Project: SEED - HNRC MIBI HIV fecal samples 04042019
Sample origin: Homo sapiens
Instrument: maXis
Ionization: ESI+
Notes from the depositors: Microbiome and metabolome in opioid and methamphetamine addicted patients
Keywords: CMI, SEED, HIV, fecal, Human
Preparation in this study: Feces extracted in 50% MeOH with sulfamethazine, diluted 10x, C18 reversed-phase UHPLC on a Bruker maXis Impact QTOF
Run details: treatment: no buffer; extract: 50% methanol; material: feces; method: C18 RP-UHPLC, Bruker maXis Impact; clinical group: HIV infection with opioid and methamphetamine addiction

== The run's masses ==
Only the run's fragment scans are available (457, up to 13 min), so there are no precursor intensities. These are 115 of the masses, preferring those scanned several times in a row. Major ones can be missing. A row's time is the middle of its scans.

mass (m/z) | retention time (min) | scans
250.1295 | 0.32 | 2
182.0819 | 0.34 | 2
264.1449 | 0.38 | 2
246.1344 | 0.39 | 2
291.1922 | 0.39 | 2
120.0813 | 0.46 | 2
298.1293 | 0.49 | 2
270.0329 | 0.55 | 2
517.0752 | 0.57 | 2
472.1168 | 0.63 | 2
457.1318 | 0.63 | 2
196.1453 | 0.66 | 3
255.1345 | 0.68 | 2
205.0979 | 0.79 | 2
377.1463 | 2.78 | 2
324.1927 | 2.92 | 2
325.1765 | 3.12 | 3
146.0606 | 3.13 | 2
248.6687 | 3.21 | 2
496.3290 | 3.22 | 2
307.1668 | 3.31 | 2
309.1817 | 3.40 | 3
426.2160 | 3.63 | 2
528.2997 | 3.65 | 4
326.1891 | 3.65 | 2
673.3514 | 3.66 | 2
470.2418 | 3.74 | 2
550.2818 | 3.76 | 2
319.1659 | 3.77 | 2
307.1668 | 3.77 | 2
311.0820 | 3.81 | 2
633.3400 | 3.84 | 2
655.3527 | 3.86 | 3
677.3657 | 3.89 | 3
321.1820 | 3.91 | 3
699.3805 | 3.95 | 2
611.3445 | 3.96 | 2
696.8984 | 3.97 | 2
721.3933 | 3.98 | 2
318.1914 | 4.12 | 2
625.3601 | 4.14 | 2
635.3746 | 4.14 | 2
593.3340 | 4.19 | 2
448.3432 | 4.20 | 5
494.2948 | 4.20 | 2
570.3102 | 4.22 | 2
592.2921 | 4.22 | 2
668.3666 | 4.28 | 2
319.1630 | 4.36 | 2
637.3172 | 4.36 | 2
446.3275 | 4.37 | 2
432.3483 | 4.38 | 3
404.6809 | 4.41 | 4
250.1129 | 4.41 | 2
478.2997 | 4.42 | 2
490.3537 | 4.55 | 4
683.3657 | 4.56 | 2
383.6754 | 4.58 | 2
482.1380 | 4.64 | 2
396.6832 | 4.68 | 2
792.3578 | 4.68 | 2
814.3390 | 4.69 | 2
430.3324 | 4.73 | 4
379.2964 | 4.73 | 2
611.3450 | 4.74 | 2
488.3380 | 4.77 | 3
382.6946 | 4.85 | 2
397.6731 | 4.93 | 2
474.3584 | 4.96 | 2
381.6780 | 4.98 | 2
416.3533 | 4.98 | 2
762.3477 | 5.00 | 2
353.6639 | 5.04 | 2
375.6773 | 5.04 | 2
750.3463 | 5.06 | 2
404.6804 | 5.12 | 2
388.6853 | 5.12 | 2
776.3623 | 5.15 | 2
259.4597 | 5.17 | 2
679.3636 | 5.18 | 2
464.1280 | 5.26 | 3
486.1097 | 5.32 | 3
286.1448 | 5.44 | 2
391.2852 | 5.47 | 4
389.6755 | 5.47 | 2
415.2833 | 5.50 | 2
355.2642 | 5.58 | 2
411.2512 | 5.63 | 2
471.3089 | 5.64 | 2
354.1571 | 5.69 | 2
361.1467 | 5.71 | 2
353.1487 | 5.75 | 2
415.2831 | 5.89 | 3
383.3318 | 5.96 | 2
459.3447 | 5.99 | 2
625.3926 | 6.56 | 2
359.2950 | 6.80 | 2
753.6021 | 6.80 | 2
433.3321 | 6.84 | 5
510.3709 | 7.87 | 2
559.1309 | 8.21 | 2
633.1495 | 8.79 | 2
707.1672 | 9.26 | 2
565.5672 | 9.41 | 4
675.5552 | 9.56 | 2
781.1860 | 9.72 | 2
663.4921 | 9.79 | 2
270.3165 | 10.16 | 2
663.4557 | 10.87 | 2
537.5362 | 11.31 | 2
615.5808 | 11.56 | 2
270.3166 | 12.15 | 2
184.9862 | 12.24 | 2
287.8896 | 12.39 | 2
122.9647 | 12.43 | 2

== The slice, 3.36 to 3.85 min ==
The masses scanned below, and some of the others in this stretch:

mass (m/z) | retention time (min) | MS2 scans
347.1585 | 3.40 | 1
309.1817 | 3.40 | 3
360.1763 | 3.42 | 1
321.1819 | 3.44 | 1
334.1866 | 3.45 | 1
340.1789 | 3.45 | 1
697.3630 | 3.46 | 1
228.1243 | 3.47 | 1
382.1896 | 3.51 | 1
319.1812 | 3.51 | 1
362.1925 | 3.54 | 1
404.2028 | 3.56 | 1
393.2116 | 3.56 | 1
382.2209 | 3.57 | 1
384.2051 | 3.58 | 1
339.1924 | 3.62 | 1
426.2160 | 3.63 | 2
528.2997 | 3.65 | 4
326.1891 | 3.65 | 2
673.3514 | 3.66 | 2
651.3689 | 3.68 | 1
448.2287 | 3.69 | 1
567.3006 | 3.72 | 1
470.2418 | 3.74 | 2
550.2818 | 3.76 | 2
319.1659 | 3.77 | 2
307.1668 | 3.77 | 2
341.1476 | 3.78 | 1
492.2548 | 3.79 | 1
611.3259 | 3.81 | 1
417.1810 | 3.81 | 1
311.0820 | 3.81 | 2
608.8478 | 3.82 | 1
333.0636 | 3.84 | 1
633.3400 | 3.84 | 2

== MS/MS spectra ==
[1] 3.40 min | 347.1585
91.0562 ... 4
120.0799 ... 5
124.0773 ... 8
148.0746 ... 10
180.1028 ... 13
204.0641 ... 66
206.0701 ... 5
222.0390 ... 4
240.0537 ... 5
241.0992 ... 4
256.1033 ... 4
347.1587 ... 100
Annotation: Best ion formula, uncertain: C16H24N2NaO5+. Another ion of the same compound would help confirm this. Confidence 0.74.
Annotated peaks: 148.0746 C7H11NNaO+; 180.1028 C10H14NO2+; 204.0641 C9H11NNaO3+; 222.0390 C8H9NNaO5+; 241.0992 C14H13N2O2+; 347.1587 C16H24N2NaO5+ (precursor)

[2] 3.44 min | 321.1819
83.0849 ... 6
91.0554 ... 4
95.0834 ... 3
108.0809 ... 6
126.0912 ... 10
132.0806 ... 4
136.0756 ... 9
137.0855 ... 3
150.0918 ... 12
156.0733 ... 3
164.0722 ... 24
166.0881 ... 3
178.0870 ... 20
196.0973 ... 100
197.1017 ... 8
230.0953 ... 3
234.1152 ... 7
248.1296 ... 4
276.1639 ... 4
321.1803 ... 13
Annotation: Best ion formula, uncertain: C17H25N2O4+. Confidence 0.81.
Annotated peaks: 83.0849 C6H11+; 108.0809 C7H10N+; 126.0912 C7H12NO+; 136.0756 C8H10NO+; 150.0918 C9H12NO+; 164.0722 C9H10NO2+; 178.0870 C10H12NO2+; 196.0973 C10H14NO3+; 321.1803 C17H25N2O4+ (precursor)

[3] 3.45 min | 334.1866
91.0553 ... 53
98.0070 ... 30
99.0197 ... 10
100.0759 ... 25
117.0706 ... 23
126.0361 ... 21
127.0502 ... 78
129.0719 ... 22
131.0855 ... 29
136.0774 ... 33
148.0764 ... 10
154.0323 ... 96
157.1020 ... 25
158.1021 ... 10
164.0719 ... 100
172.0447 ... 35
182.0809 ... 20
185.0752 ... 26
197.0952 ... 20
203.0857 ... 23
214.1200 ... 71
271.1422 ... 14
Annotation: Fragments with one fitting formula: 131.0855 C10H11+, 127.0502 C5H7N2O2+, 117.0706 C9H9+, 91.0553 C7H7+.

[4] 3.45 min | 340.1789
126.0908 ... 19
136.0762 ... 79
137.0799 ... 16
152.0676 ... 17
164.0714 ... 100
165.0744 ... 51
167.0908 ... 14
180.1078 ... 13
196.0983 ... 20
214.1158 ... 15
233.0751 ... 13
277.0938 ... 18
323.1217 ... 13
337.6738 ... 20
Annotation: Best ion formula, uncertain: C14H30NO6S+. This scan alone may not settle the call. Confidence 0.74.
Annotated peaks: 136.0762 C8H10NO+; 164.0714 C9H10NO2+; 165.0744 C10H13S+

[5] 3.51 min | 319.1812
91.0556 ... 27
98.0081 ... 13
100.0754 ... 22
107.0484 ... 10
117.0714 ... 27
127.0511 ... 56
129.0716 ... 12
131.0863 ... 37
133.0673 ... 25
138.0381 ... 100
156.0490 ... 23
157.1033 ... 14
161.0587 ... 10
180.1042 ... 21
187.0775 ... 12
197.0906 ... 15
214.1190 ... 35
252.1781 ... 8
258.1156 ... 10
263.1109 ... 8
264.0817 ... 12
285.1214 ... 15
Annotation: Fragments with one fitting formula: 131.0863 C10H11+.

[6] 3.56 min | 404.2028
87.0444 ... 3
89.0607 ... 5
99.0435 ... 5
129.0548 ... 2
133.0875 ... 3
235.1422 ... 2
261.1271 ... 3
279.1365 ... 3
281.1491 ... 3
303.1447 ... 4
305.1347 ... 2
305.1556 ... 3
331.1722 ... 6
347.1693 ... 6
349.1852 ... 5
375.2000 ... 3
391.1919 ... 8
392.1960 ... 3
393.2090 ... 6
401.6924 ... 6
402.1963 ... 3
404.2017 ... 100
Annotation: Fragments with one fitting formula: 89.0607 C4H9O2+, 87.0444 C4H7O2+.

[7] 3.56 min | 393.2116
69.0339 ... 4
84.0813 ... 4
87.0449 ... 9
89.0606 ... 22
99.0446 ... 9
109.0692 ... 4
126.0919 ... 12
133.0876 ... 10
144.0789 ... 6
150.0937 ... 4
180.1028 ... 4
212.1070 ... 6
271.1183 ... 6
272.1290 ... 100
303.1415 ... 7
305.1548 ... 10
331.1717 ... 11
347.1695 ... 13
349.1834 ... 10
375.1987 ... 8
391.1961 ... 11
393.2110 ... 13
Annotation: Mass differences fit C2H6O to 347.1695. Fragments with one fitting formula: 126.0919 C7H12NO+, 99.0446 C5H7O2+, 89.0606 C4H9O2+, 87.0449 C4H7O2+.

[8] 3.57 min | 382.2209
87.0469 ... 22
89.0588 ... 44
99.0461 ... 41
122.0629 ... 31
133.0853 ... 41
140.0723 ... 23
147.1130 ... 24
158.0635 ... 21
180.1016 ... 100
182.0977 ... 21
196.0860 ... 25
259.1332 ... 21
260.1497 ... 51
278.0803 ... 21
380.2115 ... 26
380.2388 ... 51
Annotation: Best ion formula, uncertain: C20H32NO6+. This scan alone may not settle the call.

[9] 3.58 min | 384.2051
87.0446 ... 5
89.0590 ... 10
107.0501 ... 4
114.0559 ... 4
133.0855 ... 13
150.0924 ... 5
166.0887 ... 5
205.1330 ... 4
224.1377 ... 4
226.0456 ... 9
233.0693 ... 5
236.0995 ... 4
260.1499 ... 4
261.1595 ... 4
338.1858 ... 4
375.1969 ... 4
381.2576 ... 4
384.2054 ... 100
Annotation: Best ion formula, uncertain: C23H27N3NaO+. This scan alone may not settle the call.

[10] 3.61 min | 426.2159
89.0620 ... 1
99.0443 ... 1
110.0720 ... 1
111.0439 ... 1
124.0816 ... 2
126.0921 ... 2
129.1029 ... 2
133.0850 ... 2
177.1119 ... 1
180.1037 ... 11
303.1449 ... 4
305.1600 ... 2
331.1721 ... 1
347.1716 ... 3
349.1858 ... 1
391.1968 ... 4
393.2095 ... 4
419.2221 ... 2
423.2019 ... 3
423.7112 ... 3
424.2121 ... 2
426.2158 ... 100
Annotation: Best ion formula, uncertain: C22H28N5O4+. This scan alone may not settle the call.

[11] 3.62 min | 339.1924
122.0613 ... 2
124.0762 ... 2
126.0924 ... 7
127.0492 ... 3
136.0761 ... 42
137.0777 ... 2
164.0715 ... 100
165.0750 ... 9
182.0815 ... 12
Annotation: Ranked ion formulas (unconfirmed): C17H27N2O5+ 0.75. Assuming C17H27N2O5+: fragments: 182.0815 C9H12NO3+, 164.0715 C9H10NO2+, 136.0761 C8H10NO+, 126.0924 C7H12NO+.

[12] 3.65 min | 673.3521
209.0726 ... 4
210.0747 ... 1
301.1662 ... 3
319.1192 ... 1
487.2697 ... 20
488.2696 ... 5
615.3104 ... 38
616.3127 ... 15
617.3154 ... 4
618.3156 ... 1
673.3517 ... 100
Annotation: Best ion formula, uncertain: C35H50N6NaO4S+. Confidence 0.65.
Ranked candidates for C35H50N6O4S [M+Na]+: CN(Cc1csc(C(C)(C)O)n1)C(=O)NC(CCN1CCOCC1)C(=O)NC(CCC(N)Cc1ccccc1)Cc1ccccc1 23%; something else 77%

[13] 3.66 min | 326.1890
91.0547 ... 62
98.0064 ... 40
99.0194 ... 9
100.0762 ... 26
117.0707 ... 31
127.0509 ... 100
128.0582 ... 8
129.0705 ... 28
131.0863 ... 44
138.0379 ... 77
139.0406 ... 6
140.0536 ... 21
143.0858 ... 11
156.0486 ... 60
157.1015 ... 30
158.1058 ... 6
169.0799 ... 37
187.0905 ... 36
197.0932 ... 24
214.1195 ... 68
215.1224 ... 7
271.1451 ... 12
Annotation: Fragments with one fitting formula: 157.1015 C12H13+, 143.0858 C11H11+, 131.0863 C10H11+, 129.0705 C10H9+, 127.0509 C5H7N2O2+, 117.0707 C9H9+, 100.0762 C5H10NO+, 99.0194 C3H3N2O2+, 91.0547 C7H7+.

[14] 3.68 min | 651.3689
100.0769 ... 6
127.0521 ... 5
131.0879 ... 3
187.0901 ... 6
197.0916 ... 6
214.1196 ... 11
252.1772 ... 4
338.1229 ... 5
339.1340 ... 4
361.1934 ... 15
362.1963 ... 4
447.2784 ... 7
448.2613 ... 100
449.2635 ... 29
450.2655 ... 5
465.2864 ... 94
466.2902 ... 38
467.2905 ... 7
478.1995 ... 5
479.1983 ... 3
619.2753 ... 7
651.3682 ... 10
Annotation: Likely formula C35H50N6O4S ([M+H]+, ion C35H51N6O4S+). Confidence 0.89. Likely class: Carboxylic acids and derivatives.
Annotated peaks: 100.0769 C5H10NO+; 187.0901 C8H15N2OS+; 214.1196 C9H16N3O3+; 338.1229 C20H20NO2S+; 448.2613 C27H34N3O3+; 651.3682 C35H51N6O4S+ (precursor)
Ranked candidates for C35H50N6O4S [M+H]+: CC(CO)c1nc(CN(C)C(=O)NC(CCN2CCOCC2)C(=O)NC(CCC(N)Cc2ccccc2)Cc2ccccc2)cs1 27%; CN(Cc1csc(C(C)(C)O)n1)C(=O)NC(CCN1CCOCC1)C(=O)NC(CCC(N)Cc1ccccc1)Cc1ccccc1 7%; something else 66%

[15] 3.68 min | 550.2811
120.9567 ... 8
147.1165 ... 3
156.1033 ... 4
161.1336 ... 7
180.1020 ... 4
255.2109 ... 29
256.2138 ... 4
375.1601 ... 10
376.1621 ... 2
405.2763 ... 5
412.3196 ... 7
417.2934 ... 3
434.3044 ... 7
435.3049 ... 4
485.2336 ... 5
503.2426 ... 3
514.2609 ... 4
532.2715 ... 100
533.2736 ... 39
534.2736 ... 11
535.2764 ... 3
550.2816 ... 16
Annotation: Likely formula C27H45NO7S ([M+Na]+, ion C27H45NNaO7S+). Another ion of the same compound would help confirm this. Confidence 0.90.
Annotated peaks: 161.1336 C12H17+; 180.1020 C10H14NO2+; 255.2109 C19H27+; 375.1601 C19H28NaO4S+; 412.3196 C25H43NNaO2+; 532.2715 C27H43NNaO6S+ loss of H2O; 550.2816 C27H45NNaO7S+ (precursor)

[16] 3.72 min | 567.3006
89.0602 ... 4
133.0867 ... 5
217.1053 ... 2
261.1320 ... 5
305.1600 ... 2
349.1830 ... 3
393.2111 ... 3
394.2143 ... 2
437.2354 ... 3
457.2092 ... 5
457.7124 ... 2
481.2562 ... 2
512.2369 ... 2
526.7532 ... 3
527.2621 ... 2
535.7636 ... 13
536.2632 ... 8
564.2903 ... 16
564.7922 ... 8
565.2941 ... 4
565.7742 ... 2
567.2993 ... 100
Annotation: Fragments with one fitting formula: 133.0867 C6H13O3+, 89.0602 C4H9O2+.

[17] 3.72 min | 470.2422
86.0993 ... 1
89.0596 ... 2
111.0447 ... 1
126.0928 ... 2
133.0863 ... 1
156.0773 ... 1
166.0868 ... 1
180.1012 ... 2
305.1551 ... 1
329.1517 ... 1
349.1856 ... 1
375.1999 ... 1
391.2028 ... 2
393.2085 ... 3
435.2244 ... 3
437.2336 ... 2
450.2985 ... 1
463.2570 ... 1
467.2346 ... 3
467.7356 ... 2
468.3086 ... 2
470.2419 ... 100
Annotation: Fragments with one fitting formula: 156.0773 C6H10N3O2+, 111.0447 C6H7O2+, 89.0596 C4H9O2+.

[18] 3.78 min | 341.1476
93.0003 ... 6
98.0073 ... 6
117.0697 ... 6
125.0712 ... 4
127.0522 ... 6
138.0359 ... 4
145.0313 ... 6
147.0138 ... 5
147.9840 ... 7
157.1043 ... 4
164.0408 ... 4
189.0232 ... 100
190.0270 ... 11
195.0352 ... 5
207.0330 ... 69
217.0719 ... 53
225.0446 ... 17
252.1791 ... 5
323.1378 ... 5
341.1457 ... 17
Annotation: Best ion formula, uncertain: C17H22N2NaO4+. This scan alone may not settle the call. Some main peaks are unassigned, so the spectrum may be mixed.

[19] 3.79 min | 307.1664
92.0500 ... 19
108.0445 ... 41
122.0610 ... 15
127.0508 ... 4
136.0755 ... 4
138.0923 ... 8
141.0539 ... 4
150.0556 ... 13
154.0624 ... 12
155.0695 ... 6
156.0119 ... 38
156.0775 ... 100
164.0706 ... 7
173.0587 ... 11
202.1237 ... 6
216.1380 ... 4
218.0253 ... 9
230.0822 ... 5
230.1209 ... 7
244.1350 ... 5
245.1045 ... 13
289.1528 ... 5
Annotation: Ion formula C16H23N2O4+; adduct and structure open. This scan alone may not settle the call.

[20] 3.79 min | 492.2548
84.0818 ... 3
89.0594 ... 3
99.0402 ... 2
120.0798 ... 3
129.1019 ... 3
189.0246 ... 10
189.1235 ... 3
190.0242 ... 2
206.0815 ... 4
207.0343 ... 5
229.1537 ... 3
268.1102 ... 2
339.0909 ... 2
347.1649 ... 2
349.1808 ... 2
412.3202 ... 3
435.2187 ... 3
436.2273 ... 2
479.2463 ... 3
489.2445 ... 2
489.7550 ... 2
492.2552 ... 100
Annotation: Fragments with one fitting formula: 89.0594 C4H9O2+, 84.0818 C5H10N+.

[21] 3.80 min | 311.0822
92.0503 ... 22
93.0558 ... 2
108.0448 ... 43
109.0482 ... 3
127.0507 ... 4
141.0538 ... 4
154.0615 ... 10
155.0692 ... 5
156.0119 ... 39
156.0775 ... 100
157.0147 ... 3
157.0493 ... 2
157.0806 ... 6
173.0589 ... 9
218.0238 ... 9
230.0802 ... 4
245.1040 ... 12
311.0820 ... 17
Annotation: [M+H]+ of C12H14N4O4S, probably Sulfadimethoxine, COc1cc(NS(=O)(=O)c2ccc(N)cc2)nc(OC)n1. Confidence 0.79.
Annotated peaks: 92.0503 C6H6N+; 108.0448 C6H6NO+; 127.0507 C5H7N2O2+; 154.0615 C6H8N3O2+; 156.0119 C6H6NO2S+; 156.0775 C6H10N3O2+; 218.0238 C6H8N3O4S+ loss of C6H7N; 245.1040 C12H13N4O2+ loss of H2O2S; 311.0820 C12H15N4O4S+ (precursor)
Ranked candidates for C12H14N4O4S [M+H]+: Sulfadimethoxine, COc1cc(NS(=O)(=O)c2ccc(N)cc2)nc(OC)n1 79%; sulphamoprine, COc1cc(OC)nc(NS(=O)(=O)c2ccc(N)cc2)n1 9%; Sulfadoxine, COc1ncnc(NS(=O)(=O)c2ccc(N)cc2)c1OC 5%; something else 7%

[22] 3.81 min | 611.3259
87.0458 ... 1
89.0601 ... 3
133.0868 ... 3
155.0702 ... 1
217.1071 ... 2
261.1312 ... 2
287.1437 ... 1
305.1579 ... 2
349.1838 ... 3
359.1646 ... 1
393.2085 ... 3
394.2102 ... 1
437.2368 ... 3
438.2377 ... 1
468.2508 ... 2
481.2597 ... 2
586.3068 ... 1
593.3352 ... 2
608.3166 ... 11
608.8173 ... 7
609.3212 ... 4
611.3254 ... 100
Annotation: Fragments with one fitting formula: 133.0868 C6H13O3+, 89.0601 C4H9O2+.

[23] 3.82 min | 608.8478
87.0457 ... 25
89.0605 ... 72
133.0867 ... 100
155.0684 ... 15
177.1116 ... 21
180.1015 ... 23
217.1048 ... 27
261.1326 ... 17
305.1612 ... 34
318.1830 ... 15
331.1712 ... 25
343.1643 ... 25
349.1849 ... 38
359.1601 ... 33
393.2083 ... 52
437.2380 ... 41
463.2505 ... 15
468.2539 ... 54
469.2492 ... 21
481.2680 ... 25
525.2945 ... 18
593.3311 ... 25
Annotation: Fragments with one fitting formula: 133.0867 C6H13O3+, 89.0605 C4H9O2+.

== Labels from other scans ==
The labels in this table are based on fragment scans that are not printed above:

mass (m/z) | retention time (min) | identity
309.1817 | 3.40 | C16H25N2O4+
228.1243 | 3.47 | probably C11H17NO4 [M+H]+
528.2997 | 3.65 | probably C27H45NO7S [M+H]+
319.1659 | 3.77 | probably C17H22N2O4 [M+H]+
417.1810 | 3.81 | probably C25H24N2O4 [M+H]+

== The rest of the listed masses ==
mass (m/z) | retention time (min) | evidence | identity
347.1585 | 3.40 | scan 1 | tentatively C16H24N2NaO5+
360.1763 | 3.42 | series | likely a PEG-type polymer or detergent, in a series with steps of C2H4O
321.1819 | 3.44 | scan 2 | tentatively C17H25N2O4+
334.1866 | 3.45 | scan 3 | unlabelled
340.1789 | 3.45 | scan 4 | tentatively C14H30NO6S+
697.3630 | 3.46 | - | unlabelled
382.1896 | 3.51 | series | likely a PEG-type polymer or detergent, in a series with steps of C2H4O
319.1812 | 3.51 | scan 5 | unlabelled
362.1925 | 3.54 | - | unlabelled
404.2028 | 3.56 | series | likely a PEG-type polymer or detergent, in a series with steps of C2H4O
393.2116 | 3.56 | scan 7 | unlabelled
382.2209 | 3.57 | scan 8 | tentatively C20H32NO6+
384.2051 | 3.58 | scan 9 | tentatively C23H27N3NaO+
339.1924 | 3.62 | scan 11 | unlabelled
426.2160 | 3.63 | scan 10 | tentatively C22H28N5O4+
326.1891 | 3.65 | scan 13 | unlabelled
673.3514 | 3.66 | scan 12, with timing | probably [M+Na]+ of the molecule that gives 651.3689 (C35H50N6O4S)
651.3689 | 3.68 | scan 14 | probably C35H50N6O4S [M+H]+
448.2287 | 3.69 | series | likely a PEG-type polymer or detergent, in a series with steps of C2H4O
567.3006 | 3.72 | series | likely a PEG-type polymer or detergent, in a series with steps of C2H4O
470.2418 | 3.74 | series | likely a PEG-type polymer or detergent, in a series with steps of C2H4O
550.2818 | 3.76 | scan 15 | probably C27H45NO7S [M+Na]+
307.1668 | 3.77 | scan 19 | probably C16H23N2O4+
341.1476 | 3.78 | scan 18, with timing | probably [M+Na]+ of the molecule that gives 319.1659 (C17H22N2O4)
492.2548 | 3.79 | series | likely a PEG-type polymer or detergent, in a series with steps of C2H4O
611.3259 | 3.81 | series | likely a PEG-type polymer or detergent, in a series with steps of C2H4O
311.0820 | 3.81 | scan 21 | likely Sulfadimethoxine, C12H14N4O4S [M+H]+, often an added standard
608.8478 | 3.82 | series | likely a PEG-type polymer or detergent, in a series with steps of C2H4O
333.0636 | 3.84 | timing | probably [M+Na]+ of the molecule that gives 311.0820 (likely Sulfadimethoxine), often an added standard
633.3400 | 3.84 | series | likely a PEG-type polymer or detergent, in a series with steps of C2H4O

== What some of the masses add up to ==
- At 3.68 min, 2 masses probably come from one molecule, C35H50N6O4S: 651.3689 [M+H]+ and 673.3514 [M+Na]+.
- At 3.77 min, 2 masses probably come from one molecule, C17H22N2O4: 319.1659 [M+H]+ and 341.1476 [M+Na]+.
- At 3.81 min, 2 masses probably come from one molecule, likely Sulfadimethoxine (C12H14N4O4S), often an added standard: 311.0820 [M+H]+ and 333.0636 [M+Na]+.